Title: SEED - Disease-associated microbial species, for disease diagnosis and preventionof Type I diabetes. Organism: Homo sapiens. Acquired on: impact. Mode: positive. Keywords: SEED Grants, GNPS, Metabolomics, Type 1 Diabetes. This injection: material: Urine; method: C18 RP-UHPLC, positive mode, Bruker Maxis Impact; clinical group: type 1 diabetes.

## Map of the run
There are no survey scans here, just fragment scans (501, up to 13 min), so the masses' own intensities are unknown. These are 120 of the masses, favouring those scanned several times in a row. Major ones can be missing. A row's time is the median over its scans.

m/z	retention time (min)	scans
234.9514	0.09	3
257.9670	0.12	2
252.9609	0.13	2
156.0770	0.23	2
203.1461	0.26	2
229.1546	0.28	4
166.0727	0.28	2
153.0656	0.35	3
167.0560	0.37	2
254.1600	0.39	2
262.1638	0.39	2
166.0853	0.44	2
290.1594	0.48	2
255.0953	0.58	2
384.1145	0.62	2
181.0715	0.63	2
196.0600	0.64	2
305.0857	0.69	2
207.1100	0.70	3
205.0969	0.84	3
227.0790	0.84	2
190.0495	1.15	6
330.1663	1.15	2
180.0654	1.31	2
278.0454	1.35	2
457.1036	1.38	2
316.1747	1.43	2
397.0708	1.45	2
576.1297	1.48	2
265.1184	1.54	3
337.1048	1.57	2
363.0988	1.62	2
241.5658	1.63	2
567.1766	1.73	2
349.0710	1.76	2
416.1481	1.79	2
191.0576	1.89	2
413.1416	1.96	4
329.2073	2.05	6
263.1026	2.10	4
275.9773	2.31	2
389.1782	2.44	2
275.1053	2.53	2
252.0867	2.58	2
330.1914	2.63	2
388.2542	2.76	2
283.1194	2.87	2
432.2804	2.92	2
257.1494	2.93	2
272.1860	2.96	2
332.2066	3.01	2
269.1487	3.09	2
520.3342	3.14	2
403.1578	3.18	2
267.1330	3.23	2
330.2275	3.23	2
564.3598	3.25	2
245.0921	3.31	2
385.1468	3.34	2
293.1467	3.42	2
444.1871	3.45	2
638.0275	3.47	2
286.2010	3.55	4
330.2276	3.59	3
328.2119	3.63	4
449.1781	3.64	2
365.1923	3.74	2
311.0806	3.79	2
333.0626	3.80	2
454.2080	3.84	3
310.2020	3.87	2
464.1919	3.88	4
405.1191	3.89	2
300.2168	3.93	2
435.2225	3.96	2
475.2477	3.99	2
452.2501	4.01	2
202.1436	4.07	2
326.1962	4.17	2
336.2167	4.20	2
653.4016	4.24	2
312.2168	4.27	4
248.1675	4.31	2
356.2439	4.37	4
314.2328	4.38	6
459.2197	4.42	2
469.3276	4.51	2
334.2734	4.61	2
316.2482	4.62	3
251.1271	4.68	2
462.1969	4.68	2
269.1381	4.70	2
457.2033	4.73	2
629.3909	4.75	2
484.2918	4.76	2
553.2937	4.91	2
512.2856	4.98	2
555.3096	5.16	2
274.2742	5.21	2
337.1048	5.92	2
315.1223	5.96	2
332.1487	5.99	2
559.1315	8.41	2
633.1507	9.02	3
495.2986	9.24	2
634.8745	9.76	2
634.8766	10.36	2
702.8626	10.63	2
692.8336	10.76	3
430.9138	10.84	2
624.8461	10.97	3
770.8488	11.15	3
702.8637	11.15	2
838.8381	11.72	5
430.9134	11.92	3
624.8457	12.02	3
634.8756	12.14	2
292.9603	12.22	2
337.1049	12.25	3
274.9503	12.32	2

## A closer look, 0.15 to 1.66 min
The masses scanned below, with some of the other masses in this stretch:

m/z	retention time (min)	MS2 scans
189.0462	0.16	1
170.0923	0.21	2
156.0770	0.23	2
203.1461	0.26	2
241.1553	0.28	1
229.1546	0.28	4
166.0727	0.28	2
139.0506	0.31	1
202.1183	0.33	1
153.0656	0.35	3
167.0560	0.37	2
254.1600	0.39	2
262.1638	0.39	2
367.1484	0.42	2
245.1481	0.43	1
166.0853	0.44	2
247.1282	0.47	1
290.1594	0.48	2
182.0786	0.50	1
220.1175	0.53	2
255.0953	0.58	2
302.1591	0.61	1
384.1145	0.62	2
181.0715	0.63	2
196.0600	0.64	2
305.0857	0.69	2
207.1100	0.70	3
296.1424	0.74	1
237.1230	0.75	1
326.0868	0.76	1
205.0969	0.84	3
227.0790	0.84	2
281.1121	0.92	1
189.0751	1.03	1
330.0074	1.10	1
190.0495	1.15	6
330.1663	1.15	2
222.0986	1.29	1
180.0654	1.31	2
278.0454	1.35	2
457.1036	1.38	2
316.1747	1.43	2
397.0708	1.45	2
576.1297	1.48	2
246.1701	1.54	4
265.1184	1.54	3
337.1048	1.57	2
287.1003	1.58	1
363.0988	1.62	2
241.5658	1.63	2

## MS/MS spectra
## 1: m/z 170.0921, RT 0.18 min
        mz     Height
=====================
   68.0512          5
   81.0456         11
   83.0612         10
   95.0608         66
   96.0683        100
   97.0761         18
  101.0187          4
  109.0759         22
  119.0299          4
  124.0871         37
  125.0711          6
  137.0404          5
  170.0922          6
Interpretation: Likely 3-methylhistidine, Cn1cncc1CC(N)C(=O)O (C7H11N3O2, [M+H]+). Likely class: Carboxylic acids and derivatives.
Possible structures for C7H11N3O2 [M+H]+ (probability):
  3-methylhistidine, Cn1cncc1CC(N)C(=O)O (0.75)
  1-Methyl-L-histidine, Cn1cnc(CC(N)C(=O)O)c1 (0.05)
  something else (0.20)
Fragment ions:
  81.0456 = C4H5N2+ (C3H7NO2 lost)
  83.0612 = C4H7N2+ (C3H5NO2 lost)
  95.0608 = C5H7N2+ (C2H5NO2 lost)
  97.0761 = C5H9N2+ (C2H3NO2 lost)
  109.0759 = C6H9N2+ (CH3NO2 lost)
  124.0871 = C6H10N3+ (CH2O2 lost)
  125.0711 = C6H9N2O+ (CH3NO lost)
  170.0922 = precursor

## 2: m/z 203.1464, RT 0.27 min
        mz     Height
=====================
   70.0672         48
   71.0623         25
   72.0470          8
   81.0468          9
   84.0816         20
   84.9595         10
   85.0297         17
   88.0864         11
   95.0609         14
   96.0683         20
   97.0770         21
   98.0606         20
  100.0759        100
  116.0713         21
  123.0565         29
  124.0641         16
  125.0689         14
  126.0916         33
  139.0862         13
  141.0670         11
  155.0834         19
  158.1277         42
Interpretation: Not annotated.

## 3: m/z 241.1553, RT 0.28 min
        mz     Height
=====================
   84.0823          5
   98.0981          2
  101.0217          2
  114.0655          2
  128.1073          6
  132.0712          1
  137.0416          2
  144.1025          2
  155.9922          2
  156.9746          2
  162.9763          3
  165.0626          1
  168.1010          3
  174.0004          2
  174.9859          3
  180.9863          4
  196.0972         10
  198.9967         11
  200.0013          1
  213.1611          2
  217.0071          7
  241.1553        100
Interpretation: Composition C12H21N2O3+; not identified further. A better scan would help confirm this.

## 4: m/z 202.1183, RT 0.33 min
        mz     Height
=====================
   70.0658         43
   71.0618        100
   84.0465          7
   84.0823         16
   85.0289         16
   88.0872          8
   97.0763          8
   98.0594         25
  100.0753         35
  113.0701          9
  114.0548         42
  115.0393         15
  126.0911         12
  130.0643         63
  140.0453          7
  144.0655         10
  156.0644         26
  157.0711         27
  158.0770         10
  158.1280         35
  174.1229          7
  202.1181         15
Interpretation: Tentative composition C8H16N3O3+.
Fragment ions:
  70.0658 = C4H8N+
  85.0289 = C4H5O2+
  88.0872 = C3H10N3+
  97.0763 = C5H9N2+
  98.0594 = C5H8NO+
  100.0753 = C5H10NO+
  113.0701 = C5H9N2O+ (C3H7NO2 lost)
  114.0548 = C5H8NO2+ (C3H8N2O lost)
  115.0393 = C5H7O3+ (C3H9N3 lost)
  126.0911 = C7H12NO+ (CH4N2O2 lost)
  140.0453 = C5H6N3O2+
  144.0655 = C6H10NO3+ (C2H6N2 lost)
  156.0644 = C7H10NO3+ (CH6N2 lost)
  158.1280 = C7H16N3O+ (CO2 lost)
  174.1229 = C7H16N3O2+ (CO lost)
  202.1181 = precursor

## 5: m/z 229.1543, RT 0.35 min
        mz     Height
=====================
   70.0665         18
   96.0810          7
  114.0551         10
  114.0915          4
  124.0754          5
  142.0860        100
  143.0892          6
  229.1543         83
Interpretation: [M]+ of C11H21N2O3; best candidate, uncertain: Tmap, CC(C(=O)N1CCCC1C(=O)[O-])[N+](C)(C)C.
Possible structures (probability):
  Tmap, CC(C(=O)N1CCCC1C(=O)[O-])[N+](C)(C)C as [M]+ (0.69)
  C[N+](C)(C)CCC(=O)N1CCCC1C(=O)O as [M]+ (in silico) (0.03)
  something else (0.28)
Fragment ions:
  70.0665 = C4H8N+
  96.0810 = C6H10N+
  114.0551 = C5H8NO2+
  114.0915 = C6H12NO+
  124.0754 = C7H10NO+
  142.0860 = C7H12NO2+ (C4H9NO lost)
  229.1543 = precursor

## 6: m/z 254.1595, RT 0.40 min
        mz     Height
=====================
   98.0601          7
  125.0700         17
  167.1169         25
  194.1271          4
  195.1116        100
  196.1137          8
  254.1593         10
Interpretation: [M+H]+ of C11H19N5O2; a weak lead is Verpacamide A, NC(N)=NCCCC1NC(=O)C2CCCN2C1=O or something close to it. Likely class: Carboxylic acids and derivatives.
Fragment ions:
  98.0601 = C5H8NO+
  254.1593 = precursor

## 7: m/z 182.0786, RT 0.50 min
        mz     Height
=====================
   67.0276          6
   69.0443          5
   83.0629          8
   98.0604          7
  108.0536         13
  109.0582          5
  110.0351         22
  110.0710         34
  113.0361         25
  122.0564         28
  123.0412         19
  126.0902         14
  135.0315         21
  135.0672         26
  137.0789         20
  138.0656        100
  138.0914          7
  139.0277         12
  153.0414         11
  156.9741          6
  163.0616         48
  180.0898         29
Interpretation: Ion C7H13NNaO3+, likely [M+Na]+ of C7H13NO3; structure open. This ion alone may not settle the call.
Fragment ions:
  98.0604 = C5H8NO+ (C2H5NaO2 lost)
  122.0564 = C5H9NNaO+ (C2H4O2 lost)
  123.0412 = C5H8NaO2+ (C2H5NO lost)

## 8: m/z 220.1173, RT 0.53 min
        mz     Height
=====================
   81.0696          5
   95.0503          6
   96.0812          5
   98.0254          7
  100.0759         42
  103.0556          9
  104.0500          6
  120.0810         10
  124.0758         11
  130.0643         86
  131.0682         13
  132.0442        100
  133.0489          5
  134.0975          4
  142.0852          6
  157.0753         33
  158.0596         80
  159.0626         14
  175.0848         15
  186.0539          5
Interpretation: Likely pantothenic acid, CC(C)(CO)C(O)C(=O)NCCC(=O)O (C9H17NO5, [M+H]+).
Possible structures for C9H17NO5 [M+H]+ (probability):
  pantothenic acid, CC(C)(CO)C(O)C(=O)NCCC(=O)O (0.80)
  3-[(2,4-dihydroxy-4-methylpentanoyl)amino]propanoic acid, CC(C)(O)CC(O)C(=O)NCCC(=O)O (0.03)
  something else (0.17)
Fragment ions:
  81.0696 = C6H9+
  95.0503 = C6H7O+
  96.0812 = C6H10N+
  100.0759 = C5H10NO+
  103.0556 = C8H7+
  104.0500 = C7H6N+
  120.0810 = C8H10N+
  124.0758 = C7H10NO+
  130.0643 = C9H8N+
  132.0442 = C8H6NO+
  142.0852 = C7H12NO2+ (C2H6O3 lost)

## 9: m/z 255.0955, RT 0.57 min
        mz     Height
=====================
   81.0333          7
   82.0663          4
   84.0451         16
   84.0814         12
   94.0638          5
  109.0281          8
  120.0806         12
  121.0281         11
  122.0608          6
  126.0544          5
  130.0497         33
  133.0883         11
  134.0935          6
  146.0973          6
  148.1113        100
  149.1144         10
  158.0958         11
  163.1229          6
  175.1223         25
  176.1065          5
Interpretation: Tentative composition C11H15N2O5+. Likely class: Carboxylic acids and derivatives. A better scan would help confirm this.
Fragment ions:
  81.0333 = C5H5O+
  82.0663 = C5H8N+
  84.0451 = C4H6NO+
  84.0814 = C5H10N+
  109.0281 = C6H5O2+
  120.0806 = C8H10N+
  121.0281 = C7H5O2+
  122.0608 = C7H8NO+
  126.0544 = C6H8NO2+
  130.0497 = C5H8NO3+
  146.0973 = C10H12N+
  148.1113 = C10H14N+

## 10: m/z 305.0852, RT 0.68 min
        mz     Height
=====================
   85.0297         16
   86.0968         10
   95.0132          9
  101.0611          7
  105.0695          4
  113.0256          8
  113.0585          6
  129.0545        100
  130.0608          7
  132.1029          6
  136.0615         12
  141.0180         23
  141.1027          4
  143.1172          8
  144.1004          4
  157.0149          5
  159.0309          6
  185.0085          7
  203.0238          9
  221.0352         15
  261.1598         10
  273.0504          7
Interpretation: Neutral losses: C6H8O6 to 129.0545. Small ions: 101.0611 C5H9O2+, 95.0132 C5H3O2+, 86.0968 C5H12N+, 85.0297 C4H5O2+.

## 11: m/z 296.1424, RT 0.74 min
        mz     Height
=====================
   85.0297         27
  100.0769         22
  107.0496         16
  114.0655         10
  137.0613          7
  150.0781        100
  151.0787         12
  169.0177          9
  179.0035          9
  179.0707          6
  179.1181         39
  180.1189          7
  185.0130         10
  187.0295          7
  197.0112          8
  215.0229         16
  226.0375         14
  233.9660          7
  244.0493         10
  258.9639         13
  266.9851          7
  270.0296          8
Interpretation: Small ions: 114.0655 C4H8N3O+, 100.0769 C5H10NO+, 85.0297 C4H5O2+. Ranked ion formulas (unconfirmed): C14H22N3O2S+ 0.13.

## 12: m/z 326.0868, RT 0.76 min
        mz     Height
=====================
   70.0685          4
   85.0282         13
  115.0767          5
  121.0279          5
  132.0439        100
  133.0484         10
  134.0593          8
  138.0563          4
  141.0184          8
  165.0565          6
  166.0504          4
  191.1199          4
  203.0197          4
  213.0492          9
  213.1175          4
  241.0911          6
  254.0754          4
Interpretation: Ion C14H16NO8+, likely [M+H]+ of C14H15NO8; structure open. A better scan would help confirm this.
Possible structures for C14H15NO8 [M+H]+ (probability):
  O=C1Nc2ccccc2C1OC1OC(C(=O)O)C(O)C(O)C1O (in silico) (0.16)
  Dihyroxy-1H-indole glucuronide I, O=C(O)C1OC(Oc2cc3[nH]ccc3cc2O)C(O)C(O)C1O (0.03)
  something else (0.81)
Fragment ions:
  85.0282 = C4H5O2+
  115.0767 = C6H11O2+
  121.0279 = C7H5O2+
  132.0439 = C8H6NO+
  134.0593 = C8H8NO+
  138.0563 = C7H8NO2+
  141.0184 = C6H5O4+
  166.0504 = C8H8NO3+
  203.0197 = C7H7O7+

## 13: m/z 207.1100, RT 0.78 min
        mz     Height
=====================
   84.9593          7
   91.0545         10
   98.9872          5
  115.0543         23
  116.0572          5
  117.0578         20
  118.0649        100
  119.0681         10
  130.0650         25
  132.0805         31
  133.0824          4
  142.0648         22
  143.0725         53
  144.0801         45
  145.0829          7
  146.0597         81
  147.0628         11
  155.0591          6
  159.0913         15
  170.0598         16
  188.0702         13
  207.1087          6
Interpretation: Composition C9H16N2NaO2+; not identified further. This ion alone may not settle the call. Some main peaks are unassigned, so the spectrum may be mixed.

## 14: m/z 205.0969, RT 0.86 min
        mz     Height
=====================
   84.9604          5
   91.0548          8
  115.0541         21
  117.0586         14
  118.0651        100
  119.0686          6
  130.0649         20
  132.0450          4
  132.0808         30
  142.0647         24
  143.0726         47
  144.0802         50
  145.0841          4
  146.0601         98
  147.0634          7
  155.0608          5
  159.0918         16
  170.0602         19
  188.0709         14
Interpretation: [M+H]+, C11H12N2O2, NC(Cc1c[nH]c2ccccc12)C(=O)O, Tryptophan [level 2]. Compound class: Organoheterocyclic compounds > Indoles and derivatives.
Fragment ions:
  91.0548 = C7H7+
  115.0541 = C9H7+ (C2H6N2O2 lost)
  118.0651 = C8H8N+ (C3H5NO2 lost)
  130.0649 = C9H8N+ indolylmethyl (quinolinium)
  132.0808 = C9H10N+ (C2H3NO2 lost)
  142.0647 = C10H8N+ (CH5NO2 lost)
  144.0802 = C10H10N+ (CH3NO2 lost)
  146.0601 = C9H8NO+ (C2H5NO lost)
  159.0918 = C10H11N2+ tryptophan immonium
  170.0602 = C11H8NO+ (H2O + NH3 lost)
  188.0709 = C11H10NO2+ (NH3 lost)

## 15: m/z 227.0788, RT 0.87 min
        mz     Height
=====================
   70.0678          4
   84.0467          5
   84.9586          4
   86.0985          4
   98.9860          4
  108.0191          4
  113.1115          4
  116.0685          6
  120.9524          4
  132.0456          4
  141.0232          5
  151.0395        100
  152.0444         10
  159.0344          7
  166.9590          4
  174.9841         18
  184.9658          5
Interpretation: Comes out with scan 14, and together they fit one molecule, C11H12N2O2, as [M+H]+ there and [M+Na]+ here. [M+Na]+ of C11H12N2O2; best candidate, uncertain: Tryptophan, NC(Cc1c[nH]c2ccccc12)C(=O)O. Likely class: Indoles and derivatives. This ion alone may not settle the call.
Fragment ions:
  132.0456 = C8H6NO+ (C3H6NNaO lost)

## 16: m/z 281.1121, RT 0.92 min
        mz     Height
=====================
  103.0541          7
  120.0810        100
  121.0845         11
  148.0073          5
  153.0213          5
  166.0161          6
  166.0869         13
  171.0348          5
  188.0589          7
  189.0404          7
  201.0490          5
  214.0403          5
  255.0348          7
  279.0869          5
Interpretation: [M+H]+ of C13H16N2O5; best candidate, uncertain: beta-aspartyl-phenylalanine, NC(CC(=O)NC(Cc1ccccc1)C(=O)O)C(=O)O.
Possible structures for C13H16N2O5 [M+H]+ (probability):
  beta-aspartyl-phenylalanine, NC(CC(=O)NC(Cc1ccccc1)C(=O)O)C(=O)O (0.51)
  Asp-Phe, NC(CC(=O)O)C(=O)NC(Cc1ccccc1)C(=O)O (0.06)
  something else (0.43)
Fragment ions:
  103.0541 = C8H7+
  120.0810 = C8H10N+
  166.0869 = C9H12NO2+
  201.0490 = C7H9N2O5+ (C6H8 lost)

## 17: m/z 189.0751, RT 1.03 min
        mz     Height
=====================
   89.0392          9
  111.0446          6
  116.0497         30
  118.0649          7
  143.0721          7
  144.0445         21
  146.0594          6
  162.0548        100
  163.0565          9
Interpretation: Small ions: 118.0649 C8H8N+, 89.0392 C7H5+.

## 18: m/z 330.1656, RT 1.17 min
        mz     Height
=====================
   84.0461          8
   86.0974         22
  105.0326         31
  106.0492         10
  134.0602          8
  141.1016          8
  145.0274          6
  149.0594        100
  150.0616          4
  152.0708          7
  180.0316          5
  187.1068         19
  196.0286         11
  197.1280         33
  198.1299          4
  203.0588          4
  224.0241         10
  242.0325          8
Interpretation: Small ions: 106.0492 C3H8NO3+, 86.0974 C5H12N+.

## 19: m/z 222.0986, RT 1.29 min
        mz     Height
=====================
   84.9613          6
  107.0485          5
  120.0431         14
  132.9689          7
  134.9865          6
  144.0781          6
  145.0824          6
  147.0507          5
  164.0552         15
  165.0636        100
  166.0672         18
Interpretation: Tentative composition C9H12N5O2+. The call may need more than this one scan.
Possible structures (probability):
  Isosepiapterin, CCC(=O)C1=Nc2c([nH]c(N)nc2=O)NC1 as [M+H]+ (0.31)
  Dihydrobiopterin, CC(O)C(O)C1=Nc2c([nH]c(N)nc2=O)NC1 as [M+H-H2O]+ (0.06)
  something else (0.63)
Fragment ions:
  144.0781 = C5H10N3O2+ (C4H2N2 lost)

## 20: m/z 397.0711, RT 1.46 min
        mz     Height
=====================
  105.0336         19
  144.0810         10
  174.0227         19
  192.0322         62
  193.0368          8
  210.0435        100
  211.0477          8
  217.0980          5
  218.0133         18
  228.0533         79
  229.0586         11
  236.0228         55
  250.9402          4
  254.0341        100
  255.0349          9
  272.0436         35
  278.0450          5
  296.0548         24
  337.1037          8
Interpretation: Small ions: 144.0810 C10H10N+. Ranked ion formulas (unconfirmed): C16H17N2O8S+ 0.18.

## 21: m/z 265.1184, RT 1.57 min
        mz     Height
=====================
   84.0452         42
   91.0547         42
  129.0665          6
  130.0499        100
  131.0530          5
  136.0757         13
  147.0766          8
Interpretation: [M+H]+, C13H16N2O4, NC(=O)CCC(NC(=O)Cc1ccccc1)C(=O)O, Phenylacetylglutamine [level 2]. Belongs to Organic acids and derivatives > Carboxylic acids and derivatives.
Fragment ions:
  84.0452 = C4H6NO+
  91.0547 = C7H7+ benzyl/tropylium
  129.0665 = C5H9N2O2+
  130.0499 = C5H8NO3+
  136.0757 = C8H10NO+
  147.0766 = C5H11N2O3+

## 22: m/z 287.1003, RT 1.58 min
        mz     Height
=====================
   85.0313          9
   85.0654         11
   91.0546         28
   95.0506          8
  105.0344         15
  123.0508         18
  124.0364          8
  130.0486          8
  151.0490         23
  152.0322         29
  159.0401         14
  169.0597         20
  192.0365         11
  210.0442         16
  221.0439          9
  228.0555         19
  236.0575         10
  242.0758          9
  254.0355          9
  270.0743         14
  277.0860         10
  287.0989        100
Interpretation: Elutes with scan 21, and the two masses fit one molecule, C13H16N2O4, as [M+H]+ there and [M+Na]+ here. [M+Na]+ of C13H16N2O4; best candidate, uncertain: Phenylacetylglutamine, NC(=O)CCC(NC(=O)Cc1ccccc1)C(=O)O. Likely class: Carboxylic acids and derivatives.
Possible structures for C13H16N2O4 [M+Na]+ (probability):
  Phenylacetylglutamine, NC(=O)CCC(NC(=O)Cc1ccccc1)C(=O)O (0.56)
  something else (0.44)
Fragment ions:
  85.0654 = C5H9O+
  91.0546 = C7H7+
  105.0344 = C7H5O+
  124.0364 = C4H7NNaO2+
  152.0322 = C5H7NNaO3+
  159.0401 = C5H7N2O4+
  270.0743 = C13H13NNaO4+ (NH3 lost)
  287.0989 = precursor

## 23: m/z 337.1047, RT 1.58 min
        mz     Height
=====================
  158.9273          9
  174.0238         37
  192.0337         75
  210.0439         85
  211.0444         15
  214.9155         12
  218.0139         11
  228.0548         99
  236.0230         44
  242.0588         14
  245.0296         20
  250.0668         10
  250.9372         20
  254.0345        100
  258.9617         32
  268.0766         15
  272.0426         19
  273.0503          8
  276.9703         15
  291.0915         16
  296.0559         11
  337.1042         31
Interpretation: Ranked ion formulas (unconfirmed): C13H22O8P+ 0.14.

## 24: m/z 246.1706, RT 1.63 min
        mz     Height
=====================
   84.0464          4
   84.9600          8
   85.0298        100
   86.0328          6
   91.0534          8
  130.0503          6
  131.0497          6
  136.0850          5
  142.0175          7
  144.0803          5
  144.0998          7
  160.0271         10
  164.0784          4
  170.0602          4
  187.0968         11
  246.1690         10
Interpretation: Composition C12H24NO4+; not identified further. Likely class: Fatty Acyls.
Fragment ions:
  85.0298 = C4H5O2+
  91.0534 = C7H7+
  130.0503 = C5H8NO3+
  131.0497 = C9H7O+
  144.0803 = C10H10N+
  187.0968 = C9H15O4+ (C3H9N lost)
  246.1690 = precursor

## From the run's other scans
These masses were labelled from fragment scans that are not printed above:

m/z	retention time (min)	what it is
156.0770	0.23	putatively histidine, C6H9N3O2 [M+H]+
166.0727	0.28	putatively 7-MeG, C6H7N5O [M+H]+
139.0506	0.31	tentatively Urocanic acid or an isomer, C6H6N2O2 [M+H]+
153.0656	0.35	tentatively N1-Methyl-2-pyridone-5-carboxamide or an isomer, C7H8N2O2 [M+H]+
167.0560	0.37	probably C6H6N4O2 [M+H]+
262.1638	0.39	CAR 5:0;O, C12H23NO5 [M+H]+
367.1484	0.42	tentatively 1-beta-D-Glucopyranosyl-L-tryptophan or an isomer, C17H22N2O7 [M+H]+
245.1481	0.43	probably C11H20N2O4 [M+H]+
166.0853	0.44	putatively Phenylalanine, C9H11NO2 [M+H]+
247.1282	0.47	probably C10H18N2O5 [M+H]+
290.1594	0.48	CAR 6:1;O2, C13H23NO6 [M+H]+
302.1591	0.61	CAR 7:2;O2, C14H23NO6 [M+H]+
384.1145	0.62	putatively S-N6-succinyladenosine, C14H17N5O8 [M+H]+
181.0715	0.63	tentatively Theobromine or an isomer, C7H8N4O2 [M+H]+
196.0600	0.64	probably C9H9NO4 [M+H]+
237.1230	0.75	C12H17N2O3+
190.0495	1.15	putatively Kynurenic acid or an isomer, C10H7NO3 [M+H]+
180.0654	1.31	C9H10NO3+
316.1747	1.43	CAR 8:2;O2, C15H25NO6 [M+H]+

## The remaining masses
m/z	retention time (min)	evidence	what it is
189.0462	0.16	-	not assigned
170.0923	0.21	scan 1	likely 3-methylhistidine, C7H11N3O2 [M+H]+
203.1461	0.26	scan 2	not assigned
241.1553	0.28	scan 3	probably C12H21N2O3+
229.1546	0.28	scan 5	tentatively Tmap, C11H21N2O3 [M]+
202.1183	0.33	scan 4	tentatively C8H16N3O3+
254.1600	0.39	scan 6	tentatively Verpacamide A or an isomer, C11H19N5O2 [M+H]+
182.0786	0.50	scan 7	probably C7H13NO3 [M+Na]+
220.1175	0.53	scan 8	likely pantothenic acid, C9H17NO5 [M+H]+
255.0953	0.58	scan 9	tentatively C11H15N2O5+
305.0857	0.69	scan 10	not assigned
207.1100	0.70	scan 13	probably C9H16N2NaO2+ (the spectrum may be mixed)
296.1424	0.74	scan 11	not assigned
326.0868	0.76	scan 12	probably C14H15NO8 [M+H]+
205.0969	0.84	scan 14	putatively Tryptophan, C11H12N2O2 [M+H]+
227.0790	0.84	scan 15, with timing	probably [M+Na]+ of the molecule that gives 205.0969 (putatively Tryptophan)
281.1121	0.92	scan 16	tentatively beta-aspartyl-phenylalanine, C13H16N2O5 [M+H]+
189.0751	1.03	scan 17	not assigned
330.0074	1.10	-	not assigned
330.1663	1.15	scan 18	not assigned
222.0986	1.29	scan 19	tentatively C9H12N5O2+
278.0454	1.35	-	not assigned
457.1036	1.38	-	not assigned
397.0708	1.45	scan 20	not assigned
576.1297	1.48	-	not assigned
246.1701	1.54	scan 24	C12H24NO4+
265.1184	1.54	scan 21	putatively Phenylacetylglutamine, C13H16N2O4 [M+H]+
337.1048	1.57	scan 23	not assigned
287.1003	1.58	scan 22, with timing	probably [M+Na]+ of the molecule that gives 265.1184 (putatively Phenylacetylglutamine)
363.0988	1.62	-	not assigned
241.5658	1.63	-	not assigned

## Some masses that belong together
- At 0.84 min, 2 masses probably come from one molecule, putatively Tryptophan (C11H12N2O2): 205.0969 [M+H]+ and 227.0790 [M+Na]+.
- At 1.54 min, 2 masses probably come from one molecule, putatively Phenylacetylglutamine (C13H16N2O4): 265.1184 [M+H]+ and 287.1003 [M+Na]+.